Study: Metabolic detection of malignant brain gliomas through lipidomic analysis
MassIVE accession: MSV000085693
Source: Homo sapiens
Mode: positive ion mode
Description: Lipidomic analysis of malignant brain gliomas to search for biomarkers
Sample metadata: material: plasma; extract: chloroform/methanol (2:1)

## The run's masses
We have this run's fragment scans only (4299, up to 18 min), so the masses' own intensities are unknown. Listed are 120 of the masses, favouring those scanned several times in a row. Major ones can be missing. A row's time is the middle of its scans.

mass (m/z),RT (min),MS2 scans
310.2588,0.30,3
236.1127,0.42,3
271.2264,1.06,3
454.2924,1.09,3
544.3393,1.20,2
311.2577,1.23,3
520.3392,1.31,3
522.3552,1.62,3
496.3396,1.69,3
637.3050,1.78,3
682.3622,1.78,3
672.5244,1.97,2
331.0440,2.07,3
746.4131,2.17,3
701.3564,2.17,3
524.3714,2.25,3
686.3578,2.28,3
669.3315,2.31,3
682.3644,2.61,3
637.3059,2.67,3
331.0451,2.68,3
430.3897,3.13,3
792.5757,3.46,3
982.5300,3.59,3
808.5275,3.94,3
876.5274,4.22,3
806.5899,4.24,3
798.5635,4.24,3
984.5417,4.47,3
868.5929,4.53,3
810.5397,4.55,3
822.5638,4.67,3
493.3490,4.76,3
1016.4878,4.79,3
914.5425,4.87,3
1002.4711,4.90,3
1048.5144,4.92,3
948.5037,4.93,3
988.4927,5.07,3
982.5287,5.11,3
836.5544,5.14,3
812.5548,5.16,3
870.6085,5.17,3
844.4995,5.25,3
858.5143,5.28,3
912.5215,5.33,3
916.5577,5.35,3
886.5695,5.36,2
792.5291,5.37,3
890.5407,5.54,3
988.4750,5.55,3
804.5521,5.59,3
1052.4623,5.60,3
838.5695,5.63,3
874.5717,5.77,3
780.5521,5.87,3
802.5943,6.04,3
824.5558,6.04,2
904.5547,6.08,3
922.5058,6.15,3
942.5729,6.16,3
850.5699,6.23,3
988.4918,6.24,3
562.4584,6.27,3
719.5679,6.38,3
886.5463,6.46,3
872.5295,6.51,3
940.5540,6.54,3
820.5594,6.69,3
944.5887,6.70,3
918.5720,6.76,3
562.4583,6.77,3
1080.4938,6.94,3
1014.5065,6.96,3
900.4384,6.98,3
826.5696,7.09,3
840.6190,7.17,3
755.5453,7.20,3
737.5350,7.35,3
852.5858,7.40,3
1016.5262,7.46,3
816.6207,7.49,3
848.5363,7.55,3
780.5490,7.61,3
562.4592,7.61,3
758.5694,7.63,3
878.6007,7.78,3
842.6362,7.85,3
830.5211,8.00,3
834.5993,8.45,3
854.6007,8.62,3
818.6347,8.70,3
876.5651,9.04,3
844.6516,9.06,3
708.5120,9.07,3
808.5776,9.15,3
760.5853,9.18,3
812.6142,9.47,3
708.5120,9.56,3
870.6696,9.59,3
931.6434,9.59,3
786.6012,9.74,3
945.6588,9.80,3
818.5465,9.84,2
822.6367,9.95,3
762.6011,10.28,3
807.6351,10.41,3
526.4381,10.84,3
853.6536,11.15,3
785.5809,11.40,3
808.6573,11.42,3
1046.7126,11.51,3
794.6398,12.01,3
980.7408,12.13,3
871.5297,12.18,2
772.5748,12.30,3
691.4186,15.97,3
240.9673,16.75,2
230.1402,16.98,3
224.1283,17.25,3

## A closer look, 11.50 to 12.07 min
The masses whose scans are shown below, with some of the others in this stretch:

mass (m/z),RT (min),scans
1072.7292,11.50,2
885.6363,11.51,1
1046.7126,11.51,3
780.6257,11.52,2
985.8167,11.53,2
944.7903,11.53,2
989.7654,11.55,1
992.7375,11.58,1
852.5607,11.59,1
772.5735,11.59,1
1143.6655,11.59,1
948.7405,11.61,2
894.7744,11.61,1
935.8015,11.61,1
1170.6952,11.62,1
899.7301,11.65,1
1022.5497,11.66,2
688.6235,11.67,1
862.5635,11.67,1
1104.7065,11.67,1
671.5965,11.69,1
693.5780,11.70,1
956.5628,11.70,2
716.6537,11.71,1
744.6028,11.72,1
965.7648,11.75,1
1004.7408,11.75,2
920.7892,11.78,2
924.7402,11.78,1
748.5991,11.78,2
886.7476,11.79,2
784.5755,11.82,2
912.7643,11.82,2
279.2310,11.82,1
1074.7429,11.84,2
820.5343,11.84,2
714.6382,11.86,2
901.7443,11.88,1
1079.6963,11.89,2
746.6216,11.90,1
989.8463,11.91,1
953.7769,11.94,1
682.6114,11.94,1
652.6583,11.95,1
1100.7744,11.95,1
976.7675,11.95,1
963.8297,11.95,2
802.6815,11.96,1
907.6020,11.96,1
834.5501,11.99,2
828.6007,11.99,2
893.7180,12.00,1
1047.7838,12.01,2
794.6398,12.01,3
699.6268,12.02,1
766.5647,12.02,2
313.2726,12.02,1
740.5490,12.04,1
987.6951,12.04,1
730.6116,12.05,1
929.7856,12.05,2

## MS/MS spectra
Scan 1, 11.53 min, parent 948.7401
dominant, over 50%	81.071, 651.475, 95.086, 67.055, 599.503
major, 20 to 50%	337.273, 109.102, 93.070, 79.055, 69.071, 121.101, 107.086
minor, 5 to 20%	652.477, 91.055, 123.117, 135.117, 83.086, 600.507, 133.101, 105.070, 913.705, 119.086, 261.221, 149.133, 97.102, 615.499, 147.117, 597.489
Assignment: Losses from the precursor: H2O + NH3 to 913.705. Small ions: 149.133 C11H17+, 147.117 C11H15+, 135.117 C10H15+, 133.101 C10H13+, 123.117 C9H15+, 121.101 C9H13+, 119.086 C9H11+, 109.102 C8H13+, 107.086 C8H11+, 105.070 C8H9+, 97.102 C7H13+, 95.086 C7H11+, 93.070 C7H9+, 91.055 C7H7+, 83.086 C6H11+, 81.071 C6H9+, 79.055 C6H7+, 69.071 C5H9+, 67.055 C5H7+. No confident formula. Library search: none.

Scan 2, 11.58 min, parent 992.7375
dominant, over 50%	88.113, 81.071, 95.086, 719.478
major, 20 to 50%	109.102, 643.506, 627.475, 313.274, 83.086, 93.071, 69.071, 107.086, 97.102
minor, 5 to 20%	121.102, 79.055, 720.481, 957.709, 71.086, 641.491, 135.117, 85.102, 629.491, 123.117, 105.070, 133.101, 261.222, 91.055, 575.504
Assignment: Losses from the precursor: H2O + NH3 to 957.709. Small ions: 135.117 C10H15+, 133.101 C10H13+, 123.117 C9H15+, 121.102 C9H13+, 109.102 C8H13+, 107.086 C8H11+, 105.070 C8H9+, 97.102 C7H13+, 95.086 C7H11+, 93.071 C7H9+, 91.055 C7H7+, 88.113 C5H14N+, 85.102 C6H13+, 83.086 C6H11+, 81.071 C6H9+, 79.055 C6H7+, 71.086 C5H11+, 69.071 C5H9+. No confident formula. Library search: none.

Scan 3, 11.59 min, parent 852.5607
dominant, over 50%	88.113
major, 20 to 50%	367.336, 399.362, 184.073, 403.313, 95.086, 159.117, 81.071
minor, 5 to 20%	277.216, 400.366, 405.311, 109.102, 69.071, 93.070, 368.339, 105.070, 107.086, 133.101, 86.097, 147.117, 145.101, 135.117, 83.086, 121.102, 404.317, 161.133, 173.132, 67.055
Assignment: Small ions: 161.133 C12H17+, 159.117 C12H15+, 147.117 C11H15+, 145.101 C11H13+, 135.117 C10H15+, 133.101 C10H13+, 121.102 C9H13+, 109.102 C8H13+, 107.086 C8H11+, 105.070 C8H9+, 95.086 C7H11+, 93.070 C7H9+, 88.113 C5H14N+, 86.097 C5H12N+, 83.086 C6H11+, 81.071 C6H9+, 69.071 C5H9+, 67.055 C5H7+. No confident formula. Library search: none.

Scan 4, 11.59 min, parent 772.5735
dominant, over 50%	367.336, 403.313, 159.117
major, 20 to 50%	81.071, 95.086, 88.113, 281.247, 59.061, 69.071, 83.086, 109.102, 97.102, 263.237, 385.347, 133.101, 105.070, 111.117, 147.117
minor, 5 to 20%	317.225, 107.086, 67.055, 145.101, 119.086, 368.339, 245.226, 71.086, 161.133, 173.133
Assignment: Small ions: 173.133 C13H17+, 161.133 C12H17+, 159.117 C12H15+, 147.117 C11H15+, 145.101 C11H13+, 133.101 C10H13+, 119.086 C9H11+, 111.117 C8H15+, 109.102 C8H13+, 107.086 C8H11+, 105.070 C8H9+, 97.102 C7H13+, 95.086 C7H11+, 88.113 C5H14N+, 83.086 C6H11+, 81.071 C6H9+, 71.086 C5H11+, 69.071 C5H9+, 67.055 C5H7+, 59.061 C2H7N2+. No confident formula. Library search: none.

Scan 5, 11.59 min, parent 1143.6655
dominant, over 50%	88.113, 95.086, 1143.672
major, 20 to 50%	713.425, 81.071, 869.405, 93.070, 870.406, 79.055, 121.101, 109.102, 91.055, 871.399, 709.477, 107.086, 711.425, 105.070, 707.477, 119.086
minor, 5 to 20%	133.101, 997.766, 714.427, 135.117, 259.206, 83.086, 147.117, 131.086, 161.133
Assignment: Small ions: 161.133 C12H17+, 147.117 C11H15+, 135.117 C10H15+, 133.101 C10H13+, 131.086 C10H11+, 121.101 C9H13+, 119.086 C9H11+, 109.102 C8H13+, 107.086 C8H11+, 105.070 C8H9+, 95.086 C7H11+, 93.070 C7H9+, 91.055 C7H7+, 88.113 C5H14N+, 83.086 C6H11+, 81.071 C6H9+, 79.055 C6H7+. No confident formula. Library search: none.

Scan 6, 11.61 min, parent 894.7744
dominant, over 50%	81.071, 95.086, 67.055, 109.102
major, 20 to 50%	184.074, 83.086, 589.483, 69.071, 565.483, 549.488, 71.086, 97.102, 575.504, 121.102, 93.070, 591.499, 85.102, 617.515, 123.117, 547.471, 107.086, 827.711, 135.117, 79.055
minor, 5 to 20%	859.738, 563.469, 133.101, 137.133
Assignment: Losses from the precursor: H2O + NH3 to 859.738. Small ions: 137.133 C10H17+, 135.117 C10H15+, 133.101 C10H13+, 123.117 C9H15+, 121.102 C9H13+, 109.102 C8H13+, 107.086 C8H11+, 97.102 C7H13+, 95.086 C7H11+, 93.070 C7H9+, 85.102 C6H13+, 83.086 C6H11+, 81.071 C6H9+, 79.055 C6H7+, 71.086 C5H11+, 69.071 C5H9+, 67.055 C5H7+. No confident formula. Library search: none.

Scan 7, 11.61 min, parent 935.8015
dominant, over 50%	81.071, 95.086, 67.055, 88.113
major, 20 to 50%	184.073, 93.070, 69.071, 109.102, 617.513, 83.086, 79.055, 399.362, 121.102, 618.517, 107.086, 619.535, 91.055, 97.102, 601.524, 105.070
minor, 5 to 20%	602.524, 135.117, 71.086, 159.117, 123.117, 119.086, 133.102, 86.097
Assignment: Small ions: 159.117 C12H15+, 135.117 C10H15+, 133.102 C10H13+, 123.117 C9H15+, 121.102 C9H13+, 119.086 C9H11+, 109.102 C8H13+, 107.086 C8H11+, 105.070 C8H9+, 97.102 C7H13+, 95.086 C7H11+, 93.070 C7H9+, 91.055 C7H7+, 88.113 C5H14N+, 86.097 C5H12N+, 83.086 C6H11+, 81.071 C6H9+, 79.055 C6H7+, 71.086 C5H11+, 69.071 C5H9+, 67.055 C5H7+. No confident formula. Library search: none.

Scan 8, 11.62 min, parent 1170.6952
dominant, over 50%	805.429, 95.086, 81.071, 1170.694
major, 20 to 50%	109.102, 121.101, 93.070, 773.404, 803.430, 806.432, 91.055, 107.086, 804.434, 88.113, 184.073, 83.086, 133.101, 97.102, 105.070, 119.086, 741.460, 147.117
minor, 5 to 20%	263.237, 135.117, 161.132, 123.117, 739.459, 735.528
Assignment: Small ions: 161.132 C12H17+, 147.117 C11H15+, 135.117 C10H15+, 133.101 C10H13+, 123.117 C9H15+, 121.101 C9H13+, 119.086 C9H11+, 109.102 C8H13+, 107.086 C8H11+, 105.070 C8H9+, 97.102 C7H13+, 95.086 C7H11+, 93.070 C7H9+, 91.055 C7H7+, 88.113 C5H14N+, 83.086 C6H11+, 81.071 C6H9+. No confident formula. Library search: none.

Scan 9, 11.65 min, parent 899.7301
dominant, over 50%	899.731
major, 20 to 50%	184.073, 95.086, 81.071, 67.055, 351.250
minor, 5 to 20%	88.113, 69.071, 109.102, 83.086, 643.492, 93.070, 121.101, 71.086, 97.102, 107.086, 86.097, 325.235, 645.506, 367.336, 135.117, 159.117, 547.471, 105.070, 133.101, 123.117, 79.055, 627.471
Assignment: Small ions: 159.117 C12H15+, 135.117 C10H15+, 133.101 C10H13+, 123.117 C9H15+, 121.101 C9H13+, 109.102 C8H13+, 107.086 C8H11+, 105.070 C8H9+, 97.102 C7H13+, 95.086 C7H11+, 93.070 C7H9+, 88.113 C5H14N+, 86.097 C5H12N+, 83.086 C6H11+, 81.071 C6H9+, 79.055 C6H7+, 71.086 C5H11+, 69.071 C5H9+, 67.055 C5H7+. No confident formula. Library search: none.

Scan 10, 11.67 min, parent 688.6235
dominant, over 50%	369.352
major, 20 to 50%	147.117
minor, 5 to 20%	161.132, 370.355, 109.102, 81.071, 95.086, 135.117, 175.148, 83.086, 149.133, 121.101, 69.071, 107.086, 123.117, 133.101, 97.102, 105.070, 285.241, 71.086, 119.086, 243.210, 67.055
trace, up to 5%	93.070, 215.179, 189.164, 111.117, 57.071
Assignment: C44H82NO4+; most likely C44H78O4 as [M+NH4]+. No structure assigned. Confidence 0.99. Likely class: Steroids and steroid derivatives.
Structure candidates for C44H78O4 [M+NH4]+, most likely first: CCCCCCCCCCCCCC(=O)OC(CO)COC1CCC2(C)C(=CCC3C2CCC2(C)C(C(C)CCCC(C)C)CCC32)C1 (21%); CCCCCCCCCCCCCC(=O)OCC(O)COC1CCC2(C)C(=CCC3C2CCC2(C)C(C(C)CCCC(C)C)CCC32)C1 (in silico) (3%); other (76%)
Peak assignments: 67.055: C5H7+; 69.071: C5H9+; 71.086: C5H11+; 81.071: C6H9+; 83.086: C6H11+; 93.070: C7H9+; 95.086: C7H11+; 97.102: C7H13+; 105.070: C8H9+; 107.086: C8H11+; 109.102: C8H13+; 119.086: C9H11+; 121.101: C9H13+; 123.117: C9H15+; 133.101: C10H13+; 135.117: C10H15+; 147.117: C11H15+; 149.133: C11H17+; 161.132: C12H17+; 175.148: C13H19+; 189.164: C14H21+; 215.179: C16H23+; 243.210: C18H27+; 369.352: C27H45+

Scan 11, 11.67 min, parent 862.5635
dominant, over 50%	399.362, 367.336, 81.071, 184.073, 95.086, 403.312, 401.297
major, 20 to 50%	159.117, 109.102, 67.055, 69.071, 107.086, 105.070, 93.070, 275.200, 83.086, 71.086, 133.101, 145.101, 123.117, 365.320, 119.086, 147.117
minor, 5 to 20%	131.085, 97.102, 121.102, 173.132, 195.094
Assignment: Small ions: 159.117 C12H15+, 147.117 C11H15+, 145.101 C11H13+, 133.101 C10H13+, 131.085 C10H11+, 123.117 C9H15+, 121.102 C9H13+, 119.086 C9H11+, 109.102 C8H13+, 107.086 C8H11+, 105.070 C8H9+, 97.102 C7H13+, 95.086 C7H11+, 93.070 C7H9+, 83.086 C6H11+, 81.071 C6H9+, 71.086 C5H11+, 69.071 C5H9+, 67.055 C5H7+. No confident formula. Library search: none.

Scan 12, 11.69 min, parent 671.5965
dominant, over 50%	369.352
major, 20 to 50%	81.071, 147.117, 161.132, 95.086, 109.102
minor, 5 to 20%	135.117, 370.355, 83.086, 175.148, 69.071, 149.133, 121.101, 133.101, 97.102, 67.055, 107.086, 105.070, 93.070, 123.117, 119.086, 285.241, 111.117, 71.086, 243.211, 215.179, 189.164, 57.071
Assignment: Appears at about the same time as scan 10, and together they fit one molecule, C44H78O4, as [M+NH4]+ there and [M+H]+ here. The ion is then C44H79O4+.
Peak assignments: 57.071: C4H9+; 67.055: C5H7+; 69.071: C5H9+; 71.086: C5H11+; 81.071: C6H9+; 83.086: C6H11+; 93.070: C7H9+; 95.086: C7H11+; 97.102: C7H13+; 105.070: C8H9+; 107.086: C8H11+; 109.102: C8H13+; 111.117: C8H15+; 119.086: C9H11+; 121.101: C9H13+; 123.117: C9H15+; 133.101: C10H13+; 135.117: C10H15+; 147.117: C11H15+; 149.133: C11H17+; 161.132: C12H17+; 175.148: C13H19+; 189.164: C14H21+; 215.179: C16H23+; 243.211: C18H27+; 369.352: C27H45+

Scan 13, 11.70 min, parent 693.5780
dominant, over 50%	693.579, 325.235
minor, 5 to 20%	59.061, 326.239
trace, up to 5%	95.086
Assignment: Elutes with scan 10, and the two masses fit one molecule, C44H78O4, as [M+NH4]+ there and [M+Na]+ here. [M+Na]+ of C44H78O4; a weak lead is CCCCCCCCCCCCCC(=O)OC(CO)COC1CCC2(C)C(=CCC3C2CCC2(C)C(C(C)CCCC(C)C)CCC32)C1 or something close to it. Another ion of the same compound would help confirm this. Confidence 0.50.
Peak assignments: 95.086: C7H11+; 325.235: C17H34NaO4+; 693.579: C44H78NaO4+ (precursor)

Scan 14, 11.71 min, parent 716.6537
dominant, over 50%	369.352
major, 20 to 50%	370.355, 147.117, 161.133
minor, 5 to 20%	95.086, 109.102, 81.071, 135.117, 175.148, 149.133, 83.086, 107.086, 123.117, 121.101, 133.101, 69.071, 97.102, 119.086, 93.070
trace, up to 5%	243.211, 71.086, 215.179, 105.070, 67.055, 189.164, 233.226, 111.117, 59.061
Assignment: [M+NH4]+ of C46H82O4; a weak lead is CCCCCCCCCCCCCCCC(=O)OC(CO)COC1CCC2(C)C(=CCC3C2CCC2(C)C(C(C)CCCC(C)C)CCC32)C1 or something close to it. Confidence 0.51. Likely class: Steroids and steroid derivatives.
Structure candidates for C46H82O4 [M+NH4]+, most likely first: CCCCCCCCCCCCCCCC(=O)OC(CO)COC1CCC2(C)C(=CCC3C2CCC2(C)C(C(C)CCCC(C)C)CCC32)C1 (36%); CCCCCCCCCCCCCCCC(=O)OCC(O)COC1CCC2(C)C(=CCC3C2CCC2(C)C(C(C)CCCC(C)C)CCC32)C1 (in silico) (3%); other (61%)
Peak assignments: 67.055: C5H7+; 69.071: C5H9+; 71.086: C5H11+; 81.071: C6H9+; 83.086: C6H11+; 93.070: C7H9+; 95.086: C7H11+; 97.102: C7H13+; 105.070: C8H9+; 107.086: C8H11+; 109.102: C8H13+; 119.086: C9H11+; 121.101: C9H13+; 123.117: C9H15+; 133.101: C10H13+; 135.117: C10H15+; 147.117: C11H15+; 149.133: C11H17+; 161.133: C12H17+; 175.148: C13H19+; 189.164: C14H21+; 215.179: C16H23+; 233.226: C17H29+; 243.211: C18H27+; 369.352: C27H45+

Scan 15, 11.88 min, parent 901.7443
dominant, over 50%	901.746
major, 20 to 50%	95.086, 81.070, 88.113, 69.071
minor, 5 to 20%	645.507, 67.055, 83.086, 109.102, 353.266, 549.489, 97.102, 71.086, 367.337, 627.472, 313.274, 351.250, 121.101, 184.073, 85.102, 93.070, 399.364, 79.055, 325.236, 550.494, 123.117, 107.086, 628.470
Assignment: Ion formula probably C54H102NaO8+. Confidence 0.56.
Peak assignments: 67.055: C5H7+; 69.071: C5H9+; 71.086: C5H11+; 79.055: C6H7+; 81.070: C6H9+; 83.086: C6H11+; 85.102: C6H13+; 93.070: C7H9+; 95.086: C7H11+; 97.102: C7H13+; 107.086: C8H11+; 109.102: C8H13+; 121.101: C9H13+; 123.117: C9H15+; 313.274: C19H37O3+; 325.236: C17H34NaO4+; 351.250: C19H36NaO4+; 353.266: C19H38NaO4+; 645.507: C38H70NaO6+; 901.746: C54H102NaO8+ (precursor)

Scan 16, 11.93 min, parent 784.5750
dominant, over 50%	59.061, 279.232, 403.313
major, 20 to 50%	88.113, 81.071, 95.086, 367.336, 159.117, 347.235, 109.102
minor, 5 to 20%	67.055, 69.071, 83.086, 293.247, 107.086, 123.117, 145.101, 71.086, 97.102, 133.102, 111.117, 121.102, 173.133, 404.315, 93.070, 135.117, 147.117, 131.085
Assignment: Small ions: 173.133 C13H17+, 159.117 C12H15+, 147.117 C11H15+, 145.101 C11H13+, 135.117 C10H15+, 133.102 C10H13+, 131.085 C10H11+, 123.117 C9H15+, 121.102 C9H13+, 111.117 C8H15+, 109.102 C8H13+, 107.086 C8H11+, 97.102 C7H13+, 95.086 C7H11+, 93.070 C7H9+, 88.113 C5H14N+, 83.086 C6H11+, 81.071 C6H9+, 71.086 C5H11+, 69.071 C5H9+, 67.055 C5H7+, 59.061 C2H7N2+. No confident formula. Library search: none.

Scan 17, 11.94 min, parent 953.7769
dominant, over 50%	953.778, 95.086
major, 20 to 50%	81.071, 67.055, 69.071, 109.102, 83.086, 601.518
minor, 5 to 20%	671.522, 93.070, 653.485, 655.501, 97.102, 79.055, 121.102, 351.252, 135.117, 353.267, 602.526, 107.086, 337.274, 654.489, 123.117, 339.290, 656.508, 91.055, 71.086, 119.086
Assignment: C58H106NaO8+; most likely C58H106O8 as [M+Na]+. No structure assigned. Another ion of the same compound would help confirm this. Confidence 0.72.
Peak assignments: 67.055: C5H7+; 69.071: C5H9+; 71.086: C5H11+; 79.055: C6H7+; 81.071: C6H9+; 83.086: C6H11+; 91.055: C7H7+; 93.070: C7H9+; 95.086: C7H11+; 97.102: C7H13+; 107.086: C8H11+; 109.102: C8H13+; 119.086: C9H11+; 121.102: C9H13+; 123.117: C9H15+; 135.117: C10H15+; 351.252: C19H36NaO4+; 353.267: C19H38NaO4+; 654.489: C39H67NaO6+•; 671.522: C40H72NaO6+; 953.778: C58H106NaO8+ (precursor)

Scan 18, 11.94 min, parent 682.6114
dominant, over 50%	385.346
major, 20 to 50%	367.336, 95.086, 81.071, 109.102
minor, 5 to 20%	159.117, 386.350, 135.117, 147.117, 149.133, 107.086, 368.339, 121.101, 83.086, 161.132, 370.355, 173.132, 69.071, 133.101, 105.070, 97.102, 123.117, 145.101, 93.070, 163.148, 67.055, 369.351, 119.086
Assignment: C45H80NO3+; most likely C45H76O3 as [M+NH4]+. No structure assigned. Confidence 0.91. Likely class: Steroids and steroid derivatives.
Peak assignments: 67.055: C5H7+; 69.071: C5H9+; 81.071: C6H9+; 83.086: C6H11+; 93.070: C7H9+; 95.086: C7H11+; 97.102: C7H13+; 105.070: C8H9+; 107.086: C8H11+; 109.102: C8H13+; 119.086: C9H11+; 121.101: C9H13+; 123.117: C9H15+; 133.101: C10H13+; 135.117: C10H15+; 145.101: C11H13+; 147.117: C11H15+; 149.133: C11H17+; 159.117: C12H15+; 161.132: C12H17+; 163.148: C12H19+; 173.132: C13H17+; 367.336: C27H43+; 369.351: C27H45+; 385.346: C27H45O+

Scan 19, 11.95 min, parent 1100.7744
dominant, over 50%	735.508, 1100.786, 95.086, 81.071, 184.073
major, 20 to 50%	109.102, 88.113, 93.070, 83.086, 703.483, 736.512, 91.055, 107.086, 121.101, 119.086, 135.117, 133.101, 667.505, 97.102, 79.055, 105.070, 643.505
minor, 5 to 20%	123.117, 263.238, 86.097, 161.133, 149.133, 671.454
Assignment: Small ions: 161.133 C12H17+, 149.133 C11H17+, 135.117 C10H15+, 133.101 C10H13+, 123.117 C9H15+, 121.101 C9H13+, 119.086 C9H11+, 109.102 C8H13+, 107.086 C8H11+, 105.070 C8H9+, 97.102 C7H13+, 95.086 C7H11+, 93.070 C7H9+, 91.055 C7H7+, 88.113 C5H14N+, 86.097 C5H12N+, 83.086 C6H11+, 81.071 C6H9+, 79.055 C6H7+. No confident formula. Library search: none.

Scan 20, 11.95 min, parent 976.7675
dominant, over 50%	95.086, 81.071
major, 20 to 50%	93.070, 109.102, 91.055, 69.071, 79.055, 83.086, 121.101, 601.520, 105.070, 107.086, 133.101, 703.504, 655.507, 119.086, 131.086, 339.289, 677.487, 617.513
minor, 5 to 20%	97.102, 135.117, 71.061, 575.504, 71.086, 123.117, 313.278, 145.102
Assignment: Small ions: 145.102 C11H13+, 135.117 C10H15+, 133.101 C10H13+, 131.086 C10H11+, 123.117 C9H15+, 121.101 C9H13+, 119.086 C9H11+, 109.102 C8H13+, 107.086 C8H11+, 105.070 C8H9+, 97.102 C7H13+, 95.086 C7H11+, 93.070 C7H9+, 91.055 C7H7+, 83.086 C6H11+, 81.071 C6H9+, 79.055 C6H7+, 71.086 C5H11+, 71.061 C3H7N2+, 69.071 C5H9+. No confident formula. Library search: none.

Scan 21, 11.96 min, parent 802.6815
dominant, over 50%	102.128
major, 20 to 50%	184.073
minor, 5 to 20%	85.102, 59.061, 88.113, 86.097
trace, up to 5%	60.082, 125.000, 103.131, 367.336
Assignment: Small ions: 102.128 C6H16N+, 88.113 C5H14N+, 86.097 C5H12N+, 85.102 C6H13+, 59.061 C2H7N2+. No confident formula. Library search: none.

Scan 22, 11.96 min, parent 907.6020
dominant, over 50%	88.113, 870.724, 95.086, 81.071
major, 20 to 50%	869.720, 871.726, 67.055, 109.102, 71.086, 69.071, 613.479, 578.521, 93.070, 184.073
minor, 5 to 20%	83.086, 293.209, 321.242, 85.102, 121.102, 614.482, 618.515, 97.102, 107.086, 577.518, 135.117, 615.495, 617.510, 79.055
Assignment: Small ions: 135.117 C10H15+, 121.102 C9H13+, 109.102 C8H13+, 107.086 C8H11+, 97.102 C7H13+, 95.086 C7H11+, 93.070 C7H9+, 88.113 C5H14N+, 85.102 C6H13+, 83.086 C6H11+, 81.071 C6H9+, 79.055 C6H7+, 71.086 C5H11+, 69.071 C5H9+, 67.055 C5H7+. No confident formula. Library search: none.

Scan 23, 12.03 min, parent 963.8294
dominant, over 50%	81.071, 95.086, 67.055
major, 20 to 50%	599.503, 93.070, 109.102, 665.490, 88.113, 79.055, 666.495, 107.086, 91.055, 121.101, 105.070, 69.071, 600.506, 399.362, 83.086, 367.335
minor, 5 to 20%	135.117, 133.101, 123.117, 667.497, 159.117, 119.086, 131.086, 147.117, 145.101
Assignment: Small ions: 147.117 C11H15+, 145.101 C11H13+, 135.117 C10H15+, 133.101 C10H13+, 131.086 C10H11+, 123.117 C9H15+, 121.101 C9H13+, 119.086 C9H11+, 109.102 C8H13+, 107.086 C8H11+, 105.070 C8H9+, 95.086 C7H11+, 93.070 C7H9+, 91.055 C7H7+, 88.113 C5H14N+, 83.086 C6H11+, 81.071 C6H9+, 79.055 C6H7+, 69.071 C5H9+, 67.055 C5H7+. No confident formula. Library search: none.

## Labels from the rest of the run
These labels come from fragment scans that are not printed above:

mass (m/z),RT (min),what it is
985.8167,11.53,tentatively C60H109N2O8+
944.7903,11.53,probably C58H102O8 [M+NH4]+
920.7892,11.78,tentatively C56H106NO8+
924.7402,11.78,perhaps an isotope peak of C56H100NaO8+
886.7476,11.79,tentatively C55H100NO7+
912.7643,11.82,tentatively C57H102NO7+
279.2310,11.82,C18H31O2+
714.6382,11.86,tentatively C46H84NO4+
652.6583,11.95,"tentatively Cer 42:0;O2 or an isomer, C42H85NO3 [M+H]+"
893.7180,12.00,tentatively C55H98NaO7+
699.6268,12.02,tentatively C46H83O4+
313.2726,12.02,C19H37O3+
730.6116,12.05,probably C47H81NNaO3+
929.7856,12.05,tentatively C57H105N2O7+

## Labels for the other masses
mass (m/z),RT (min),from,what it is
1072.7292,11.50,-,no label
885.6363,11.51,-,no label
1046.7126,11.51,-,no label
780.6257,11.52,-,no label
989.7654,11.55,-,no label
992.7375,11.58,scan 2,no label
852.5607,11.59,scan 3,no label
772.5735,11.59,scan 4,no label
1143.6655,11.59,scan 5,no label
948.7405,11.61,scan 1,no label
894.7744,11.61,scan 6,no label
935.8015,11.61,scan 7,no label
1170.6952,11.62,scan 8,no label
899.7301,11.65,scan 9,no label
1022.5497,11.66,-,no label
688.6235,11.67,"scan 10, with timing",probably [M+NH4]+ of the molecule that gives 693.5780 (C44H78O4)
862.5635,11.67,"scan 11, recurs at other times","no label (perhaps background, or a peak's tail)"
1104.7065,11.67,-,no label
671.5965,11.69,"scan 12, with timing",probably [M+H]+ of the molecule that gives 693.5780 (C44H78O4)
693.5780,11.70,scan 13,"tentatively CCCCCCCCCCCCCC(=O)OC(CO)COC1CCC2(C)C(=CCC3C2CCC2(C)C(C(C)CCCC(C)C)CCC32)C1 or an isomer, C44H78O4 [M+Na]+"
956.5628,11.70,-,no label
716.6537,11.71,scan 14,"tentatively CCCCCCCCCCCCCCCC(=O)OC(CO)COC1CCC2(C)C(=CCC3C2CCC2(C)C(C(C)CCCC(C)C)CCC32)C1 or an isomer, C46H82O4 [M+NH4]+"
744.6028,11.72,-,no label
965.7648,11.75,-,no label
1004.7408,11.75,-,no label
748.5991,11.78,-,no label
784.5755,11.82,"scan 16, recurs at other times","no label (perhaps background, or a peak's tail)"
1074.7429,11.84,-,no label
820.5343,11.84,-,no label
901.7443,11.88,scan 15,tentatively C54H102NaO8+
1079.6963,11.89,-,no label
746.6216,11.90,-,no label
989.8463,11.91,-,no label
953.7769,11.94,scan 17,probably C58H106O8 [M+Na]+
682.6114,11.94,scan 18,probably C45H76O3 [M+NH4]+
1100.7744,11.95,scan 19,no label
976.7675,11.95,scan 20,no label
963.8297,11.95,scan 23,no label
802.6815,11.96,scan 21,no label
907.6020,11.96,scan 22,no label
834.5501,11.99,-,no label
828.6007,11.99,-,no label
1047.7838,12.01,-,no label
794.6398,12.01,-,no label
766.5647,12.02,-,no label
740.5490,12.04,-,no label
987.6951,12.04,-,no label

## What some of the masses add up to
- At 11.70 min, 3 masses probably come from one molecule, tentatively CCCCCCCCCCCCCC(=O)OC(CO)COC1CCC2(C)C(=CCC3C2CCC2(C)C(C(C)CCCC(C)C)CCC32)C1 or an isomer (C44H78O4): 693.5780 [M+Na]+, 671.5965 [M+H]+ and 688.6235 [M+NH4]+.